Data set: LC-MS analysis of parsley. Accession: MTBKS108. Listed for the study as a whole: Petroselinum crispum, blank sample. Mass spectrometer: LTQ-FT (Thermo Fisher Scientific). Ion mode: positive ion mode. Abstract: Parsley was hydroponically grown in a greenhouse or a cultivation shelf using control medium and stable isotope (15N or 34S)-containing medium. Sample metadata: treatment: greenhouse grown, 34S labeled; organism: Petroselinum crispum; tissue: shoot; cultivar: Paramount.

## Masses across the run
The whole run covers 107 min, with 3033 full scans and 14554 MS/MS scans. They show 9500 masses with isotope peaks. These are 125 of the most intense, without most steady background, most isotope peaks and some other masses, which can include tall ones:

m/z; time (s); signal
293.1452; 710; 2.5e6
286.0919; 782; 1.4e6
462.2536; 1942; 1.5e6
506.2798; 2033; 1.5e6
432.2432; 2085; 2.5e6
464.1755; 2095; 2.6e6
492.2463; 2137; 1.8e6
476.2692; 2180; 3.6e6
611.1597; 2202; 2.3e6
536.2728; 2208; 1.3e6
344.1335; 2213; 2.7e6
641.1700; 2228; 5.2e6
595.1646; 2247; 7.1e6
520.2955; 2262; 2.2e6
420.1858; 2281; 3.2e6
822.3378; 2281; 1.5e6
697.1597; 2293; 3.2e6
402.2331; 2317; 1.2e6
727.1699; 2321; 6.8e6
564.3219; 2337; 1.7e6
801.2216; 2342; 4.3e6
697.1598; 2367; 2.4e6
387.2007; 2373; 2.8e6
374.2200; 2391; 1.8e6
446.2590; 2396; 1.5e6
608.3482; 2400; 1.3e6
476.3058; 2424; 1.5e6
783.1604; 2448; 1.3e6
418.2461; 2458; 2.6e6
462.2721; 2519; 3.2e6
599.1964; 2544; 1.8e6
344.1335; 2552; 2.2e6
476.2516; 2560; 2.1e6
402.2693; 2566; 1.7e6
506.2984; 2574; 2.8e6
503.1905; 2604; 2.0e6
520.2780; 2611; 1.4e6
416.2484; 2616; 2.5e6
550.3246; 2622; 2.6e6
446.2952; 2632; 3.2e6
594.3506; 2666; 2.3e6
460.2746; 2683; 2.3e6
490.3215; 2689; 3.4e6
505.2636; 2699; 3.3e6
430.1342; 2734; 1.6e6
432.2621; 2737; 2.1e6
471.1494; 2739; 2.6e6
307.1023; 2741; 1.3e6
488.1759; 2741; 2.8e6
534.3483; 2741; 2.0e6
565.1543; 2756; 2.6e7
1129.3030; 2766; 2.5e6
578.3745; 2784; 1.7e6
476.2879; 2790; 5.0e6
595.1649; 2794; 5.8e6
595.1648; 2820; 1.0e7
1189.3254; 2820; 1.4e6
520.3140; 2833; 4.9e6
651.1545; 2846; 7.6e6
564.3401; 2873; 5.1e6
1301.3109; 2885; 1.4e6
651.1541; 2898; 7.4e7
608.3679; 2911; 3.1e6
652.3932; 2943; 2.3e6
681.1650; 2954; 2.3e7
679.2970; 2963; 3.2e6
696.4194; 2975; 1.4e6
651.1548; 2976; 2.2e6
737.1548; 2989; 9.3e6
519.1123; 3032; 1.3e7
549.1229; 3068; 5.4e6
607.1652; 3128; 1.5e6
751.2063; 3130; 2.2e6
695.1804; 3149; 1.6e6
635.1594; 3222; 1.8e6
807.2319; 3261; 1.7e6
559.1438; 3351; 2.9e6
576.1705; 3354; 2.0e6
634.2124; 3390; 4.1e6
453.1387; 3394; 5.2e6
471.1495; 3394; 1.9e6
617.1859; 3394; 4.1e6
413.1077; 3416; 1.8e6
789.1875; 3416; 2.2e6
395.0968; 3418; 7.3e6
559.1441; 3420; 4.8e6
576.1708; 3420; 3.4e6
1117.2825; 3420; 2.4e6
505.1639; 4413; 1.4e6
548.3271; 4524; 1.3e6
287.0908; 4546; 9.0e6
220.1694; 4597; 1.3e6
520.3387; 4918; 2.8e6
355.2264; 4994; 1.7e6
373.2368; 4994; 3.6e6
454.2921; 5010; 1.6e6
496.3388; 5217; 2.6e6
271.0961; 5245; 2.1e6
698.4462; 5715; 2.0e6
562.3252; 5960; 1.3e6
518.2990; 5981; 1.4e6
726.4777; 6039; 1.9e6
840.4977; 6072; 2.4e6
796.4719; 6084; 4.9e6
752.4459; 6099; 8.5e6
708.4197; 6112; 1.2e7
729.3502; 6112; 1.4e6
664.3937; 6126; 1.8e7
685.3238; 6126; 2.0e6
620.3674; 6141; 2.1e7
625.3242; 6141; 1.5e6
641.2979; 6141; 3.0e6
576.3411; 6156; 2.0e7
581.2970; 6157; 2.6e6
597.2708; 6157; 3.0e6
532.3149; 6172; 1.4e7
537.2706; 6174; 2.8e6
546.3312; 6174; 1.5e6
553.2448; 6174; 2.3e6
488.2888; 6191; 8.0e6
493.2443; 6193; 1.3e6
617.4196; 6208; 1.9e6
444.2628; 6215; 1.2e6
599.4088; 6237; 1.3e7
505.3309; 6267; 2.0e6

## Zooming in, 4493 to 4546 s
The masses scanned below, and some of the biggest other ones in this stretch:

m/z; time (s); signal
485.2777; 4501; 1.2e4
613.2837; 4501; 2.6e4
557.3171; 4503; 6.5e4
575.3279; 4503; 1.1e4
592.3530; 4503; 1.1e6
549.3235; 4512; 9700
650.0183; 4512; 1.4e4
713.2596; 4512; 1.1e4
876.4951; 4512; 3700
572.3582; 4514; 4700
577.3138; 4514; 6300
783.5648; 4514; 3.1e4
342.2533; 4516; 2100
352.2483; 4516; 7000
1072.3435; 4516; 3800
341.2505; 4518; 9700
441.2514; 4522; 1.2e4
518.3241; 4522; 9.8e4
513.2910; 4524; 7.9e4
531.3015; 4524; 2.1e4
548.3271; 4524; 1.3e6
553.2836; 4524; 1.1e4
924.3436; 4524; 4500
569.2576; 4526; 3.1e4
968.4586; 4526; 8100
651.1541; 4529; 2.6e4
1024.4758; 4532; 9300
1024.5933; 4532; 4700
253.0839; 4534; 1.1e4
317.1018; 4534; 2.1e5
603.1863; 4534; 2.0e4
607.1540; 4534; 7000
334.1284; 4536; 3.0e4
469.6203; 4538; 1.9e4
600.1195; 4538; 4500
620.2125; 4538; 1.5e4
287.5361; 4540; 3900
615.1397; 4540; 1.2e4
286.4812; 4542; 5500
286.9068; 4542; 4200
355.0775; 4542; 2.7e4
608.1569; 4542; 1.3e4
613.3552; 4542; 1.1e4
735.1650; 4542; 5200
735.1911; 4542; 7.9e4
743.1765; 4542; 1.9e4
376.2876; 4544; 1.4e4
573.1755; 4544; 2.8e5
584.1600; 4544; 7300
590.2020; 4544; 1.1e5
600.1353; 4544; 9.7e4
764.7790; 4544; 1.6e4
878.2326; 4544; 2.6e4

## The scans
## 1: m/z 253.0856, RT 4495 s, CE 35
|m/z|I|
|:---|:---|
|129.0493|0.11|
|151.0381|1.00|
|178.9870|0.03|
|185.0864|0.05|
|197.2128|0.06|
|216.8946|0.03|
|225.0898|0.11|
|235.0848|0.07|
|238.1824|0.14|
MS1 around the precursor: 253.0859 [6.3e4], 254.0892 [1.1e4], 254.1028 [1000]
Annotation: Likely formula C16H12O3 ([M+H]+, ion C16H13O3+). This scan alone may not settle the call.
Peak formulas, by exact mass:
151.0381: C8H7O3+ (loss of C8H6)

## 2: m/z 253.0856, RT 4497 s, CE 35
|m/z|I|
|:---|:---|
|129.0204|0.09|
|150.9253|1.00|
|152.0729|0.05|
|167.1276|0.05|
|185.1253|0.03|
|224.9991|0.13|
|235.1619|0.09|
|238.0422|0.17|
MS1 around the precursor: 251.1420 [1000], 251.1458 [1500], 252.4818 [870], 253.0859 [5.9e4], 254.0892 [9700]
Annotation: Ion formula C16H13O3+; adduct and structure open. This scan alone may not settle the call. Some main peaks are unassigned, so the spectrum may be mixed.

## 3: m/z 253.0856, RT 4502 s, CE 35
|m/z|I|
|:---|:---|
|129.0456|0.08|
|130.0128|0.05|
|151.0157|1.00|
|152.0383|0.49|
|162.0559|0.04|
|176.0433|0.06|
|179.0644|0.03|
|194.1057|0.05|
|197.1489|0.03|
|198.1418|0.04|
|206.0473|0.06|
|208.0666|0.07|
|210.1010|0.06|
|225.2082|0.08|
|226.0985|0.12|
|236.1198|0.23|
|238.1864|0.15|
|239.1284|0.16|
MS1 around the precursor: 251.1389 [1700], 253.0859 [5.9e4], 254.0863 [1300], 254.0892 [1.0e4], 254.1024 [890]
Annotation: Ion formula C16H13O3+; adduct and structure open. This scan alone may not settle the call.

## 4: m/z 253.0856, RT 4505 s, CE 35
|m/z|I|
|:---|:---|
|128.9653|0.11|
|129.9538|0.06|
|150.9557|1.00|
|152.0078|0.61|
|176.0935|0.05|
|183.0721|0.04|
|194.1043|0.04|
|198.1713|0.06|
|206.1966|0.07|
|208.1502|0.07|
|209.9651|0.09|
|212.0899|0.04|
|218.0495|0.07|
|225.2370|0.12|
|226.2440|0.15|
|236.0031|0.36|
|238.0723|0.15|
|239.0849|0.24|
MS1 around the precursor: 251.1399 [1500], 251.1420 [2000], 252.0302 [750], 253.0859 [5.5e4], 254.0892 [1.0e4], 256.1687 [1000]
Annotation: Ion formula C16H13O3+; adduct and structure open. This scan alone may not settle the call.

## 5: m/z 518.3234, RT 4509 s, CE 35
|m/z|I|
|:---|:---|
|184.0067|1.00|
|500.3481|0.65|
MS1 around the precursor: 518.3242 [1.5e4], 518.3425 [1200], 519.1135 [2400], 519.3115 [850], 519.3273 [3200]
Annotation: Best ion formula, uncertain: C26H49NO7P+.

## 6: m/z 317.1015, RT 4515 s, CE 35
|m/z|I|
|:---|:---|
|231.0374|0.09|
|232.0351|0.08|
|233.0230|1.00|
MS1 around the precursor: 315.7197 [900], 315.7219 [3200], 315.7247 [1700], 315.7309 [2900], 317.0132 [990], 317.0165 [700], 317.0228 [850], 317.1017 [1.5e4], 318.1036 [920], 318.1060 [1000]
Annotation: Ion formula C17H17O6+; adduct and structure open. This scan alone may not settle the call.

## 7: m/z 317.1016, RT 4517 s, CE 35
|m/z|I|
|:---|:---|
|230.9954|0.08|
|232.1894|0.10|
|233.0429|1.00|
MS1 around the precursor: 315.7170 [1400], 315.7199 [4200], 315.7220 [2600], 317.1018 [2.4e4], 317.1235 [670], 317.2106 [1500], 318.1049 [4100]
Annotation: Ion formula C17H17O6+; adduct and structure open. This scan alone may not settle the call.

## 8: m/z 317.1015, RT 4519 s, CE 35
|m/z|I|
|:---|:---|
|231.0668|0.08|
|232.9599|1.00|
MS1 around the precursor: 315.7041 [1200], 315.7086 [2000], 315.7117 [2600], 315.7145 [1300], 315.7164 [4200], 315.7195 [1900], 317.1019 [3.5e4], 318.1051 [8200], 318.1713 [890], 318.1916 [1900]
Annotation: Ion formula C17H17O6+; adduct and structure open. This scan alone may not settle the call. Some main peaks are unassigned, so the spectrum may be mixed.

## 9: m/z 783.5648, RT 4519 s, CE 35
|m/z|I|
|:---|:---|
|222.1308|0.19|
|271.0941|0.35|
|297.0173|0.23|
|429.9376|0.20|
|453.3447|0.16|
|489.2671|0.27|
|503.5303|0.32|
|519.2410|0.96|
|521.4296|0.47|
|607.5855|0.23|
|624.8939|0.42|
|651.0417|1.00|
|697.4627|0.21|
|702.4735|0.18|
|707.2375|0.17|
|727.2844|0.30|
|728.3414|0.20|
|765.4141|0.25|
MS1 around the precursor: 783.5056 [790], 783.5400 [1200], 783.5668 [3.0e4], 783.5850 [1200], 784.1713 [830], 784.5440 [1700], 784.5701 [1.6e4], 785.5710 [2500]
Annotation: Best ion formula, uncertain: C43H80N2O8P+. Some main peaks are unassigned, so the spectrum may be mixed.

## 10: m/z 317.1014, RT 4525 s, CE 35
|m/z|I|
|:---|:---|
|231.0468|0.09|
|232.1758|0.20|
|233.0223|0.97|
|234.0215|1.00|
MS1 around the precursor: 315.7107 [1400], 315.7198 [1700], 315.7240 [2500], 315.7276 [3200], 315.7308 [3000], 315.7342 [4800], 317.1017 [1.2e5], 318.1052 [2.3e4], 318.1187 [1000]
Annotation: Ion formula C17H17O6+; adduct and structure open. This scan alone may not settle the call. Some main peaks are unassigned, so the spectrum may be mixed.

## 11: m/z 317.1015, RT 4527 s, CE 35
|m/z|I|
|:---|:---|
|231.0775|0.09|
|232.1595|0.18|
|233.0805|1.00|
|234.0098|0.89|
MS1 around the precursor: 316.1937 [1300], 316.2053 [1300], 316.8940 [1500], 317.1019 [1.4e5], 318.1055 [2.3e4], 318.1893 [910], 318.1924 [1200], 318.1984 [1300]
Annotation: Ion formula C17H17O6+; adduct and structure open. This scan alone may not settle the call. Some main peaks are unassigned, so the spectrum may be mixed.

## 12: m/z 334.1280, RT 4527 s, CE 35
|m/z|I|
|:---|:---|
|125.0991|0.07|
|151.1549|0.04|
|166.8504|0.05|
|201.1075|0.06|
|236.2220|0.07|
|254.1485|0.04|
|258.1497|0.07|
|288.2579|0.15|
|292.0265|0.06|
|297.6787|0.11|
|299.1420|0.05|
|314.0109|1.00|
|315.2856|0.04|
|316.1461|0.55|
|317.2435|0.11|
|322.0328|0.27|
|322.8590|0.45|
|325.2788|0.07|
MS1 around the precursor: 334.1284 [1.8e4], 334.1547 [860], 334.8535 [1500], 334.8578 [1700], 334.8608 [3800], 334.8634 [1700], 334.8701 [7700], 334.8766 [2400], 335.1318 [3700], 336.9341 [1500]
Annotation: Ion formula C17H20NO6+; adduct and structure open. This ion alone may not settle the call. Some main peaks are unassigned, so the spectrum may be mixed. The spectrum may be mixed.

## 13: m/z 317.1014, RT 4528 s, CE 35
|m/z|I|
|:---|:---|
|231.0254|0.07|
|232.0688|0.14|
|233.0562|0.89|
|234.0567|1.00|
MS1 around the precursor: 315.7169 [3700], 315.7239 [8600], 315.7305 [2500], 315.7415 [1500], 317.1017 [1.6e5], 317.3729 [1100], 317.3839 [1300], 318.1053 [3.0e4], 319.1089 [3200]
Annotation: Ion formula C17H17O6+; adduct and structure open. This scan alone may not settle the call. Some main peaks are unassigned, so the spectrum may be mixed.

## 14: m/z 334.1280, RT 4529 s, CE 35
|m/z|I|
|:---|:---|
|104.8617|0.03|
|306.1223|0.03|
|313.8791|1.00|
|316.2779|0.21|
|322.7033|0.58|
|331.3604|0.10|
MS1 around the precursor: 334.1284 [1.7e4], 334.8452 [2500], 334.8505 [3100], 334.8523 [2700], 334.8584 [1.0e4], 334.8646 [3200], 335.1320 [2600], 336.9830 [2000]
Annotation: Ion formula C17H20NO6+; adduct and structure open. This ion alone may not settle the call. Some main peaks are unassigned, so the spectrum may be mixed. The spectrum may be mixed.

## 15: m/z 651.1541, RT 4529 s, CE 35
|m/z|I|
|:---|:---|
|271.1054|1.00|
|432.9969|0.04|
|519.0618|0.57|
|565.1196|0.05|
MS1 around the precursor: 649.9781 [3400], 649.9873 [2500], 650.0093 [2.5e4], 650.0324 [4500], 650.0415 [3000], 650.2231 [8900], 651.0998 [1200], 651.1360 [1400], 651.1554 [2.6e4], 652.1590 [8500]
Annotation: Ion formula C29H31O17+; adduct and structure open. This scan alone may not settle the call. Some main peaks are unassigned, so the spectrum may be mixed.

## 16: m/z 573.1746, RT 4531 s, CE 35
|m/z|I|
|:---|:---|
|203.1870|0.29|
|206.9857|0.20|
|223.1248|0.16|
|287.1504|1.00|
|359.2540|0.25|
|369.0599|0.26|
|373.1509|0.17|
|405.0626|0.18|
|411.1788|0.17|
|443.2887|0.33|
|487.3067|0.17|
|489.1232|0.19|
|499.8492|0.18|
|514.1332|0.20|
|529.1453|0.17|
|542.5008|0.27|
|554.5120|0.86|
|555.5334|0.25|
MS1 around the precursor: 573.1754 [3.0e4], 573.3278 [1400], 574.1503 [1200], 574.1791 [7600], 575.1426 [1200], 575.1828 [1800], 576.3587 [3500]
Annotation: Best ion formula, uncertain: C32H29O10+. This ion alone may not settle the call. Some main peaks are unassigned, so the spectrum may be mixed.

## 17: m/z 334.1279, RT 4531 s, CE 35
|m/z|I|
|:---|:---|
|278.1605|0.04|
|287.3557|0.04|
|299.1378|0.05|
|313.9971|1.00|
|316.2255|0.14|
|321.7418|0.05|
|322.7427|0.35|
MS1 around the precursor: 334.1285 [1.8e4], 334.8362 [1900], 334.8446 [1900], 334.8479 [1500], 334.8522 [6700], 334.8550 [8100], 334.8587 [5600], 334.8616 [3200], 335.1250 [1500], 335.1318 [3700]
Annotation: Ion formula C17H20NO6+; adduct and structure open. This ion alone may not settle the call. Some main peaks are unassigned, so the spectrum may be mixed. The spectrum may be mixed.

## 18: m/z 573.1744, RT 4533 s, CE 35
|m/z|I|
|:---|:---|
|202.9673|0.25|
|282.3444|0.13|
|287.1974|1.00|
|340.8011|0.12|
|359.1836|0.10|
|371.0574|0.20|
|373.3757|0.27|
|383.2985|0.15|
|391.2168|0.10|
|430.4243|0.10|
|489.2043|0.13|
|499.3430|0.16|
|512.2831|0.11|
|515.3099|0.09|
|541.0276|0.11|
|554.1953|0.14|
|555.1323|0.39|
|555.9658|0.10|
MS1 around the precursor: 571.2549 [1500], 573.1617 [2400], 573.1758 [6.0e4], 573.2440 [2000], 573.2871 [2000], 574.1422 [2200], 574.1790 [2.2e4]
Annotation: Ion formula C32H29O10+; adduct and structure open. This ion alone may not settle the call. Some main peaks are unassigned, so the spectrum may be mixed.

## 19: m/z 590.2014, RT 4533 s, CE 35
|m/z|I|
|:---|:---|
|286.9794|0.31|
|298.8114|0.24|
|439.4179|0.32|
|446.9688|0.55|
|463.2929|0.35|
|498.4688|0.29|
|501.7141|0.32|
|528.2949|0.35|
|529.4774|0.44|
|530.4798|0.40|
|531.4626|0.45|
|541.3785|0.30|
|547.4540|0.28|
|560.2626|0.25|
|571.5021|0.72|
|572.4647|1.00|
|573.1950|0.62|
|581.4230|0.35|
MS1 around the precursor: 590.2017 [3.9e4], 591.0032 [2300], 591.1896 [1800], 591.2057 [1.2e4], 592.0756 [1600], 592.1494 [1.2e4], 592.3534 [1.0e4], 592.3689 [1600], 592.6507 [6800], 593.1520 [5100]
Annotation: Ion formula C32H32NO10+; adduct and structure open. This ion alone may not settle the call. Some main peaks are unassigned, so the spectrum may be mixed.

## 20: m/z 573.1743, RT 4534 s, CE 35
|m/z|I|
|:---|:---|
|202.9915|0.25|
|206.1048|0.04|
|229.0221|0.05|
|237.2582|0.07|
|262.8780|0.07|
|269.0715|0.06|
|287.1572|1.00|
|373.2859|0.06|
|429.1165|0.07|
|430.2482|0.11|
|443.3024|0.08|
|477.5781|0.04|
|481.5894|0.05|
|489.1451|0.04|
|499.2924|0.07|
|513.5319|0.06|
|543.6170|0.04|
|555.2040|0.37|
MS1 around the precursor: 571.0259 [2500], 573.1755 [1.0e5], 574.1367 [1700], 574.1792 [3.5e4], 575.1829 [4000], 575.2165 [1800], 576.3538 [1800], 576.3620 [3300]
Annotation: Ion formula C32H29O10+; adduct and structure open. This ion alone may not settle the call. Some main peaks are unassigned, so the spectrum may be mixed.

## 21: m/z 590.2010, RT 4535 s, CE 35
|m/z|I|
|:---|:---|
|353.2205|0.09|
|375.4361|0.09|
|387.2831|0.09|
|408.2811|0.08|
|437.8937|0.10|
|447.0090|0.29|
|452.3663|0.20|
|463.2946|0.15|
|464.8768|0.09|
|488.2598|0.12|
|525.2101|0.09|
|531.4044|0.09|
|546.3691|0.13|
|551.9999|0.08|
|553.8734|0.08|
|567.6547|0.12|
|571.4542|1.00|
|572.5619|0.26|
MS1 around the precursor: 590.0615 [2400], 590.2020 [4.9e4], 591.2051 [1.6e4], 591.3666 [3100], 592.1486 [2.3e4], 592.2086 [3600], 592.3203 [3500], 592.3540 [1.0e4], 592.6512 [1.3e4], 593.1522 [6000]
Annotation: Best ion formula, uncertain: C32H32NO10+. This ion alone may not settle the call. Some main peaks are unassigned, so the spectrum may be mixed.

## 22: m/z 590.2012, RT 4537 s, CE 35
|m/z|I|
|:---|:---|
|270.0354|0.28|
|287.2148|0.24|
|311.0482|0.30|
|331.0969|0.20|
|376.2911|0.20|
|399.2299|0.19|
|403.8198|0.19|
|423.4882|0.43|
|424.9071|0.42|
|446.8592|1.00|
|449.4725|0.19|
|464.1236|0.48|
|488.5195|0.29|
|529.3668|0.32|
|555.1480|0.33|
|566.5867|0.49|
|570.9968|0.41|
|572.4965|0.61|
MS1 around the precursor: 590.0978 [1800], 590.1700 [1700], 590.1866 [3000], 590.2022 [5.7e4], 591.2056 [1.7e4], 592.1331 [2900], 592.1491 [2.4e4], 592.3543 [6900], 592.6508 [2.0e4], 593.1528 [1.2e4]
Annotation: Best ion formula, uncertain: C32H32NO10+. This ion alone may not settle the call. Some main peaks are unassigned, so the spectrum may be mixed.

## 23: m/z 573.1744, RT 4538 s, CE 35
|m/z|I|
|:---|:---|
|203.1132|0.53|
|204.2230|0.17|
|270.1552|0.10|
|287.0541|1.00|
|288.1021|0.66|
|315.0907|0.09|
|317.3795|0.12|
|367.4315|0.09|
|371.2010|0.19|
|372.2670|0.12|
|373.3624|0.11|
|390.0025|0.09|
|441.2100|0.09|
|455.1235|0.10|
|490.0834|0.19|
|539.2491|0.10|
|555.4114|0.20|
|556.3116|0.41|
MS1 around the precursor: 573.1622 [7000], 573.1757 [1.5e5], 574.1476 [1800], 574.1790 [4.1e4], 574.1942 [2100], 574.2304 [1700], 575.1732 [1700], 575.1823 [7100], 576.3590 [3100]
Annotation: Ion formula C32H29O10+; adduct and structure open. This ion alone may not settle the call. Some main peaks are unassigned, so the spectrum may be mixed.

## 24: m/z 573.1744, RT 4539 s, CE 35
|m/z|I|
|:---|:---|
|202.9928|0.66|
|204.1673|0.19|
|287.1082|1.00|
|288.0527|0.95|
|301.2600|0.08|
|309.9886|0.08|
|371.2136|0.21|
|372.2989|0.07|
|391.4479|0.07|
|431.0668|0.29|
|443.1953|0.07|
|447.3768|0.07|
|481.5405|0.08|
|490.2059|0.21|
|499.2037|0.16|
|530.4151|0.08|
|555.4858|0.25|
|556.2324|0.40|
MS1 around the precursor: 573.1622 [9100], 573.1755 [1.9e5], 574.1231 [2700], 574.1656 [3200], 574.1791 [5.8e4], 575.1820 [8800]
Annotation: Ion formula C32H29O10+; adduct and structure open. This ion alone may not settle the call. Some main peaks are unassigned, so the spectrum may be mixed.

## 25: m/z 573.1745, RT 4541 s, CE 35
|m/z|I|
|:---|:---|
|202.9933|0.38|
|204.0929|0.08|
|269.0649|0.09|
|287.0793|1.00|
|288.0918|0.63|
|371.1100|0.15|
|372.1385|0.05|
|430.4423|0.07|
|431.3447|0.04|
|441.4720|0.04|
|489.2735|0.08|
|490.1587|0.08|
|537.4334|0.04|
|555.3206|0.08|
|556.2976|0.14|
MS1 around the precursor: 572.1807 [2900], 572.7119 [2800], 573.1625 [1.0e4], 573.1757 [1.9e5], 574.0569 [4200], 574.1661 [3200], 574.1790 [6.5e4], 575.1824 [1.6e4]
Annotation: Ion formula C32H29O10+; adduct and structure open. This ion alone may not settle the call. Some main peaks are unassigned, so the spectrum may be mixed.

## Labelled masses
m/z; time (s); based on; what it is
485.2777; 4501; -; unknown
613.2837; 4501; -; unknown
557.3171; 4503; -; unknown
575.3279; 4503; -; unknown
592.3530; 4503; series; probably a PEG-type polymer or detergent, in a series 44.026 Da apart in neutral mass
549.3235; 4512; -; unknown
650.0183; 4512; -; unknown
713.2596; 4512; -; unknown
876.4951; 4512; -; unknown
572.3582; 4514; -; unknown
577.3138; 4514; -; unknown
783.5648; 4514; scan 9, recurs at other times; tentatively C43H80N2O8P+ (the spectrum may be mixed) (perhaps background, or a peak's tail)
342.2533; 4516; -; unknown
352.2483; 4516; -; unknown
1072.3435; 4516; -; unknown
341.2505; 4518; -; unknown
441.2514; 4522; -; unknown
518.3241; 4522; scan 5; tentatively C26H49NO7P+
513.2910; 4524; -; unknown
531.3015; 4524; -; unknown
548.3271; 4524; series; probably a PEG-type polymer or detergent, in a series 44.026 Da apart in neutral mass
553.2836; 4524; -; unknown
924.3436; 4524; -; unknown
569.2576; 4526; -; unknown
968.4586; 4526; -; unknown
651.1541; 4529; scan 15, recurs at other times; probably C29H31O17+ (the spectrum may be mixed) (perhaps background, or a peak's tail)
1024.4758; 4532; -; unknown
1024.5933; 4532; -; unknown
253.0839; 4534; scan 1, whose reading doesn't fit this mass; unknown
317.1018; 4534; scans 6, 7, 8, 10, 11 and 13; probably C17H17O6+
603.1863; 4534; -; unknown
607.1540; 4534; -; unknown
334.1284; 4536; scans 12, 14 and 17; probably C17H20NO6+ (the spectrum may be mixed)
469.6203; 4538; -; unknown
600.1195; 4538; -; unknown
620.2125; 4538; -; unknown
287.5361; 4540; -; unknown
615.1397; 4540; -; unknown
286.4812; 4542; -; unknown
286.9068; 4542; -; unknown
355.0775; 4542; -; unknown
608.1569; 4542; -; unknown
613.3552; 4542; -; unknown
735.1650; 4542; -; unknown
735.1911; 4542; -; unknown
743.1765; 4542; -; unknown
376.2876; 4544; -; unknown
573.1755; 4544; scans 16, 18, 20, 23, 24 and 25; tentatively C32H29O10+ (the spectrum may be mixed)
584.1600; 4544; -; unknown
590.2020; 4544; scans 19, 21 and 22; probably C32H32NO10+ (the spectrum may be mixed)
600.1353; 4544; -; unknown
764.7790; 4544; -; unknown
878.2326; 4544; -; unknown